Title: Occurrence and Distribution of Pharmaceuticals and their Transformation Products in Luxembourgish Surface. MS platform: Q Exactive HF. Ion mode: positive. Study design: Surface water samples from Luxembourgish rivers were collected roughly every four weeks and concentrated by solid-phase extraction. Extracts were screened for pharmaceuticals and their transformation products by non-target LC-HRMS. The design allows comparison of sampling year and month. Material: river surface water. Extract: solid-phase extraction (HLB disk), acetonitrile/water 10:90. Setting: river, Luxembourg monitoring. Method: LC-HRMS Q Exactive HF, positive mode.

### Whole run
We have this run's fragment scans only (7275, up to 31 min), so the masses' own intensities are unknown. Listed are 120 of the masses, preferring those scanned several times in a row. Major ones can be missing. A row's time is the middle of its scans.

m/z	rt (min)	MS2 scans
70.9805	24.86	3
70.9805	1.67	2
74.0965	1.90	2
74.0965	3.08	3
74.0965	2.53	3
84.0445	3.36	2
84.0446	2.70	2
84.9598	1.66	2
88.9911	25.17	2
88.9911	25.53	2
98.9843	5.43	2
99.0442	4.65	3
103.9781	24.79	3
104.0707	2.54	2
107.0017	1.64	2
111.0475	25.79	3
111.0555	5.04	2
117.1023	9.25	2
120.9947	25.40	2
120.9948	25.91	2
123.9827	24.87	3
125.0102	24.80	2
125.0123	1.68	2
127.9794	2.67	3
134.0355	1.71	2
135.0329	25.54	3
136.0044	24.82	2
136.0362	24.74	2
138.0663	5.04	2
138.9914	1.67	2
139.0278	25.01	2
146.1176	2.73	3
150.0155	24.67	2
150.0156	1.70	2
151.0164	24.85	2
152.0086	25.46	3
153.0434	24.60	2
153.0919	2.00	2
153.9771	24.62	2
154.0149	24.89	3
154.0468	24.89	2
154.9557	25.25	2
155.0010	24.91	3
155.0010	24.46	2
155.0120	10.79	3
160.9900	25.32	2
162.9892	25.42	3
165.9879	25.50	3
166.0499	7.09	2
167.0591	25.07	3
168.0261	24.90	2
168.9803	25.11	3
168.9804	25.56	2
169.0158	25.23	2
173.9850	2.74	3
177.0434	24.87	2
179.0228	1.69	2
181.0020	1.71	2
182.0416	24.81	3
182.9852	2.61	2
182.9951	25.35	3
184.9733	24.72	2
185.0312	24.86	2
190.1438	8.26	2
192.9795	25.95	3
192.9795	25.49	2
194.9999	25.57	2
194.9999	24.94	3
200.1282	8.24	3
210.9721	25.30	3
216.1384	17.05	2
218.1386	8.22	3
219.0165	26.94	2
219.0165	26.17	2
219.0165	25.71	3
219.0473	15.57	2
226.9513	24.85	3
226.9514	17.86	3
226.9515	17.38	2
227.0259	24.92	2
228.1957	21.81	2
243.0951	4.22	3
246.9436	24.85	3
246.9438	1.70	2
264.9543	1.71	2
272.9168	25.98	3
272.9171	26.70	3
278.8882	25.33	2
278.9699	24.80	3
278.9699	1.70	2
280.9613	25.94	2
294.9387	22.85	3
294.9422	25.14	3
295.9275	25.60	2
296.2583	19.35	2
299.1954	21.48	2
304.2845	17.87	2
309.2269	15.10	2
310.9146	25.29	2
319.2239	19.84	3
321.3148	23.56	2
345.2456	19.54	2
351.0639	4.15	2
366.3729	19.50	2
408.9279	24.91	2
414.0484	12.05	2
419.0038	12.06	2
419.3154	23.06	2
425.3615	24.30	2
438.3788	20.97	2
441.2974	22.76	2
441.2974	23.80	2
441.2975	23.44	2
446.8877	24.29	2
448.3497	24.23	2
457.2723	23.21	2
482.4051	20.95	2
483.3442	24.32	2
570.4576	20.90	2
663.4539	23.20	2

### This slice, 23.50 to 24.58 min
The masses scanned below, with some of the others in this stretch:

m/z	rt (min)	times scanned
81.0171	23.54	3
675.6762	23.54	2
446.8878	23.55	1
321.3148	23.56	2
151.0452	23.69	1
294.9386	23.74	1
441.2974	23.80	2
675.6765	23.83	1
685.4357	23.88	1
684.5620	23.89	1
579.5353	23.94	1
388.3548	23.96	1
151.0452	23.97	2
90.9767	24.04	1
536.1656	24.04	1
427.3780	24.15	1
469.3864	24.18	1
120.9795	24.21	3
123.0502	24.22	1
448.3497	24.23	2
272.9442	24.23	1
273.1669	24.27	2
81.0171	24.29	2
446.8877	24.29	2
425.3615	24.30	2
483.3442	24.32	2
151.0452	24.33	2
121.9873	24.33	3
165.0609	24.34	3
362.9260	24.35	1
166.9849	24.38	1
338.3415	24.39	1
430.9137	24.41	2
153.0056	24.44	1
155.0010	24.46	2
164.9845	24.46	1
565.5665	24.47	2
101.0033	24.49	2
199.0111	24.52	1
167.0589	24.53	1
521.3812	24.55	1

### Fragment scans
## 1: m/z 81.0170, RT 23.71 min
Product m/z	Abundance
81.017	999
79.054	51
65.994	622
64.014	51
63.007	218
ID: Losses from the precursor: H2O to 63.007. Formula: undetermined. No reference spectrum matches.

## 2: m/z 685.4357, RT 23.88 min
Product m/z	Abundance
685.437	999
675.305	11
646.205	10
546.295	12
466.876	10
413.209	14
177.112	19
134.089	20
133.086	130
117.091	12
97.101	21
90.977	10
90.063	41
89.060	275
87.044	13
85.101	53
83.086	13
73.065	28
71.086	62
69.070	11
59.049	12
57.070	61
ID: The ion is C42H63NaO4P+. This ion alone may not settle the call.

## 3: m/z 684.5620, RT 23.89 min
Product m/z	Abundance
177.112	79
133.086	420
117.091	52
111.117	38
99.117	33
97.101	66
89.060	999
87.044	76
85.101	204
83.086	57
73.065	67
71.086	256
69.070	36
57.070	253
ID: Tentatively CCCCCCCCCCCCCCCCCCOCCOCCOCCOCCOCCOCCOCCOCCOCCO or a related isomer (C36H74O10, [M+NH4]+). Estimated probability 0.52. Likely class: Organooxygen compounds.
Candidates for C36H74O10 [M+NH4]+, with the chance of each: CCCCCCCCCCCCCCCCCCOCCOCCOCCOCCOCCOCCOCCOCCOCCO (0.39); not listed (0.61)
Peak formulas, by exact mass: 57.070 C4H9+; 71.086 C5H11+; 73.065 C4H9O+; 83.086 C6H11+; 85.101 C6H13+; 87.044 C4H7O2+; 97.101 C7H13+; 117.091 C6H13O2+

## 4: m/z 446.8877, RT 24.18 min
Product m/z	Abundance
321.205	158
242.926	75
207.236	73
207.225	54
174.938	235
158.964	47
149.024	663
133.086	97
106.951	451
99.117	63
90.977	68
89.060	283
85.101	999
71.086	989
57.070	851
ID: Likely inorganic or metal-containing ion. A better scan would help confirm this. Estimated probability 0.78.

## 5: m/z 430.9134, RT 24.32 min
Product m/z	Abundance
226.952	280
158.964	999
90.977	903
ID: Likely salt cluster ion. Estimated probability 0.84.

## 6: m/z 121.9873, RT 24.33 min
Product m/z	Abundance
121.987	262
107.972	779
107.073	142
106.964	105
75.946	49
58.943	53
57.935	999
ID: Likely inorganic or metal-containing ion. Estimated probability 0.80.

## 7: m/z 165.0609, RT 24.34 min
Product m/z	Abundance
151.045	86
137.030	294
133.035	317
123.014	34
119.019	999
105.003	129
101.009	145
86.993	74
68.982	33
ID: Probably not a sample metabolite as such: magnesium adduct ion, MgC4H13O5+. Estimated probability 0.94.

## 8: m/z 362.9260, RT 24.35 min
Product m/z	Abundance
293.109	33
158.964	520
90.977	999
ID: Likely salt cluster ion. Estimated probability 0.65.

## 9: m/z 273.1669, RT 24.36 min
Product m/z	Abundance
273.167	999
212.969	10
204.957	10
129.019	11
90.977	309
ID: Likely inorganic or metal-containing ion. A better scan would help confirm this. Estimated probability 0.72.

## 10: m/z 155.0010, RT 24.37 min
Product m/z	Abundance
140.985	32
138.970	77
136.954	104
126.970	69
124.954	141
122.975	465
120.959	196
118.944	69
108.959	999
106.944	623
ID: Losses from the precursor: CH4O to 122.975, C2H6O to 108.959. Formula: undetermined. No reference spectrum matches.

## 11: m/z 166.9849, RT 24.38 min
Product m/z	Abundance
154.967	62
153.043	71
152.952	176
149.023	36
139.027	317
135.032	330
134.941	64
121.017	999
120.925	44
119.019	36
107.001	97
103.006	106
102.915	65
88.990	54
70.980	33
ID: Likely inorganic or metal-containing ion. A better scan would help confirm this. Estimated probability 0.78.

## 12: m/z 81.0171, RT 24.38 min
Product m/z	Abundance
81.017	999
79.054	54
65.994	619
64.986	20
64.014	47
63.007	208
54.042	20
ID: Losses from the precursor: H2O to 63.007. Formula: undetermined. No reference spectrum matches.

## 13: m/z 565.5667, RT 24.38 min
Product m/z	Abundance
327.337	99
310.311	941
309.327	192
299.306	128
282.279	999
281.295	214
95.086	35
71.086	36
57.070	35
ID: Likely N-[2-(hexadecanoylamino)ethyl]octadecanamide, CCCCCCCCCCCCCCCCCC(=O)NCCNC(=O)CCCCCCCCCCCCCCC or a close isomer (C36H72N2O2, [M+H]+). Estimated probability 0.73. Likely class: Fatty Acyls.
Peak formulas, by exact mass: 281.295 C18H37N2+; 282.279 C18H36NO+; 299.306 C18H39N2O+; 309.327 C20H41N2+; 310.311 C20H40NO+; 327.337 C20H43N2O+

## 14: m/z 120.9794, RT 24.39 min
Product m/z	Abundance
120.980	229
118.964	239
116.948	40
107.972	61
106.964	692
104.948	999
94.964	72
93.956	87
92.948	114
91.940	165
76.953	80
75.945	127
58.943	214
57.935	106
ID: Likely inorganic or metal-containing ion. Estimated probability 0.80.

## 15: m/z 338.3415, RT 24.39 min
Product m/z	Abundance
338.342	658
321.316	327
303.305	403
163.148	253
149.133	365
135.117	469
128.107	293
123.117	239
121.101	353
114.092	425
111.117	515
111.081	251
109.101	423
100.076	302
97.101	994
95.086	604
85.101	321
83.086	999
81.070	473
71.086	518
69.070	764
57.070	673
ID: Likely formula C22H43NO ([M+H]+, ion C22H44NO+). Estimated probability 0.95. Likely class: Fatty Acyls.
Peak formulas, by exact mass: 57.070 C4H9+; 69.070 C5H9+; 71.086 C5H11+; 81.070 C6H9+; 83.086 C6H11+; 85.101 C6H13+; 95.086 C7H11+; 97.101 C7H13+; 100.076 C5H10NO+; 109.101 C8H13+; 111.081 C7H11O+; 111.117 C8H15+; 114.092 C6H12NO+; 121.101 C9H13+; 123.117 C9H15+; 128.107 C7H14NO+; 135.117 C10H15+; 149.133 C11H17+; 163.148 C12H19+; 303.305 C22H39+; 321.316 C22H41O+; 338.342 precursor

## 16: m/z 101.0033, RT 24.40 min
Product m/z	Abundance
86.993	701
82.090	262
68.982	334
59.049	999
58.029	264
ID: The ion is C2H6NaOS+. This ion alone may not settle the call.

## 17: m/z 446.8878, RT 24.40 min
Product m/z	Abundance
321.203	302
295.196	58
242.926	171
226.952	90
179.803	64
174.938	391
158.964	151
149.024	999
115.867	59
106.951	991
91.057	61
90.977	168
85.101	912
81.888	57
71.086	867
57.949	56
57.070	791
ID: Likely inorganic or metal-containing ion. A better scan would help confirm this. Estimated probability 0.78.

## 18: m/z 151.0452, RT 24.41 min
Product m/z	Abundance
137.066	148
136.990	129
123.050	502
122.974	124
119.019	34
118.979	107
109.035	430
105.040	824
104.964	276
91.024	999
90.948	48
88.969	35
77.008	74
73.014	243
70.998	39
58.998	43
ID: Losses from the precursor: CO to 123.050, C2H2O to 109.035, CH2O2 to 105.040, C2H4O2 to 91.024. Formula: undetermined. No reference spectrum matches.

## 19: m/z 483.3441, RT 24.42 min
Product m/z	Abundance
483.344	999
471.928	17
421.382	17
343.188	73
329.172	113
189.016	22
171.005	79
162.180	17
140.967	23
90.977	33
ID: Likely formula C29H48O4 ([M+Na]+, ion C29H48NaO4+). Estimated probability 0.95. Likely class: Benzene and substituted derivatives.
Candidates for C29H48O4 [M+Na]+, with the chance of each: 1-O-decyl 2-O-undecyl benzene-1,2-dicarboxylate, CCCCCCCCCCCOC(=O)c1ccccc1C(=O)OCCCCCCCCCC (0.27); 1-O-decyl 2-O-(9-methyldecyl) benzene-1,2-dicarboxylate, CCCCCCCCCCOC(=O)c1ccccc1C(=O)OCCCCCCCCC(C)C (0.10); CC(C)CCCCCCCCOC(=O)c1ccccc1C(=O)OCCCCCCCC(C)C (0.07); 2-O-(8-methylnonyl) 1-O-undecyl benzene-1,2-dicarboxylate, CCCCCCCCCCCOC(=O)c1ccccc1C(=O)OCCCCCCCC(C)C (0.05); not listed (0.51)
Peak formulas, by exact mass: 189.016 C8H6NaO4+; 329.172 C18H26NaO4+; 343.188 C19H28NaO4+; 483.344 precursor

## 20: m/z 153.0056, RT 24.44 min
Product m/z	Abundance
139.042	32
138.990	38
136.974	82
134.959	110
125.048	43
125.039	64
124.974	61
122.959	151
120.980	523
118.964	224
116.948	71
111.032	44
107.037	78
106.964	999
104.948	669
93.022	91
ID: Likely inorganic or metal-containing ion. Estimated probability 0.80.

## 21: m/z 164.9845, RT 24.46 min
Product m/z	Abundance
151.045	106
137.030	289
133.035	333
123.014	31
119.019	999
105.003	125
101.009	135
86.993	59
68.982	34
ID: Likely inorganic or metal-containing ion. A better scan would help confirm this. Estimated probability 0.78.

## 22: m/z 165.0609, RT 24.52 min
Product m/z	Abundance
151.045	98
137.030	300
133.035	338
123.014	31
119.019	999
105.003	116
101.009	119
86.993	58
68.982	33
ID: Probably not a sample metabolite as such: magnesium adduct ion, MgC4H13O5+. Estimated probability 0.94.

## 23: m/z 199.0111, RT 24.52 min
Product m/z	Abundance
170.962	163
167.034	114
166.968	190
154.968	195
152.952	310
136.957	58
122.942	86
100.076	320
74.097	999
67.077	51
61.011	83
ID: Likely inorganic or metal-containing ion. A better scan would help confirm this. Estimated probability 0.78.

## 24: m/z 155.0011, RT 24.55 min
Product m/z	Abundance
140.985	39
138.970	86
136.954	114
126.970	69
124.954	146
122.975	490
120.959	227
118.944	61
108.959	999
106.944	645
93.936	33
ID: Losses from the precursor: CH4O to 122.975, C2H6O to 108.959. Formula: undetermined. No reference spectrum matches.

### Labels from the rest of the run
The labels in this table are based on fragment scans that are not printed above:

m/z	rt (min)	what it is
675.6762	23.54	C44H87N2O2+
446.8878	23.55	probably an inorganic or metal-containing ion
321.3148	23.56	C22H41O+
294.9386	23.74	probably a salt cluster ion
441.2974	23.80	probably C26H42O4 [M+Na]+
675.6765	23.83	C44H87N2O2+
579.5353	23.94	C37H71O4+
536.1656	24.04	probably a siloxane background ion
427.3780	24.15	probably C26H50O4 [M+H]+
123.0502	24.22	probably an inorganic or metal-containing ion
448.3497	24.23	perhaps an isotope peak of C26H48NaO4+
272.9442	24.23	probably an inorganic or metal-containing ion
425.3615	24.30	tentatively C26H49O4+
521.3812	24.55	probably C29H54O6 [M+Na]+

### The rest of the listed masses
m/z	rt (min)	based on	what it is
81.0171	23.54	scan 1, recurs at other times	no label (perhaps background, or a peak's tail)
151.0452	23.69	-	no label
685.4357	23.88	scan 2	probably C42H63NaO4P+
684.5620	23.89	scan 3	tentatively CCCCCCCCCCCCCCCCCCOCCOCCOCCOCCOCCOCCOCCOCCOCCO or an isomer, C36H74O10 [M+NH4]+, usually a lab contaminant
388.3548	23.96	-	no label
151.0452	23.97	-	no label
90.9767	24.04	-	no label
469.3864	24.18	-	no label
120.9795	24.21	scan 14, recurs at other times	probably an inorganic or metal-containing ion (perhaps background, or a peak's tail)
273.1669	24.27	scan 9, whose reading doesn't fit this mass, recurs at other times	no label (perhaps background, or a peak's tail)
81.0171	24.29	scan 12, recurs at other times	no label (perhaps background, or a peak's tail)
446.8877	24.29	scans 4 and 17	probably an inorganic or metal-containing ion
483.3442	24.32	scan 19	probably C29H48O4 [M+Na]+
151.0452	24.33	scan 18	no label
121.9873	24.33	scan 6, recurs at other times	probably an inorganic or metal-containing ion (perhaps background, or a peak's tail)
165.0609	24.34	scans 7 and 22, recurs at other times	probably a magnesium adduct ion (perhaps background, or a peak's tail)
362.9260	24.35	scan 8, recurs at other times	probably a salt cluster ion (perhaps background, or a peak's tail)
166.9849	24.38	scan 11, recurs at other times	probably an inorganic or metal-containing ion (perhaps background, or a peak's tail)
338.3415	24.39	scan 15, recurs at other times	probably C22H43NO [M+H]+ (perhaps background, or a peak's tail)
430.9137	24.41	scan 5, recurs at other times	probably a salt cluster ion (perhaps background, or a peak's tail)
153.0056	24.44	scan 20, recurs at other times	probably an inorganic or metal-containing ion (perhaps background, or a peak's tail)
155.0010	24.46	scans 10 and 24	no label
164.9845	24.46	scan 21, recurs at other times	probably an inorganic or metal-containing ion (perhaps background, or a peak's tail)
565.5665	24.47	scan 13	likely N-[2-(hexadecanoylamino)ethyl]octadecanamide or an isomer, C36H72N2O2 [M+H]+, usually a lab contaminant
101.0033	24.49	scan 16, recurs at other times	probably C2H6NaOS+ (perhaps background, or a peak's tail)
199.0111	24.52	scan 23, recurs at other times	probably an inorganic or metal-containing ion (perhaps background, or a peak's tail)
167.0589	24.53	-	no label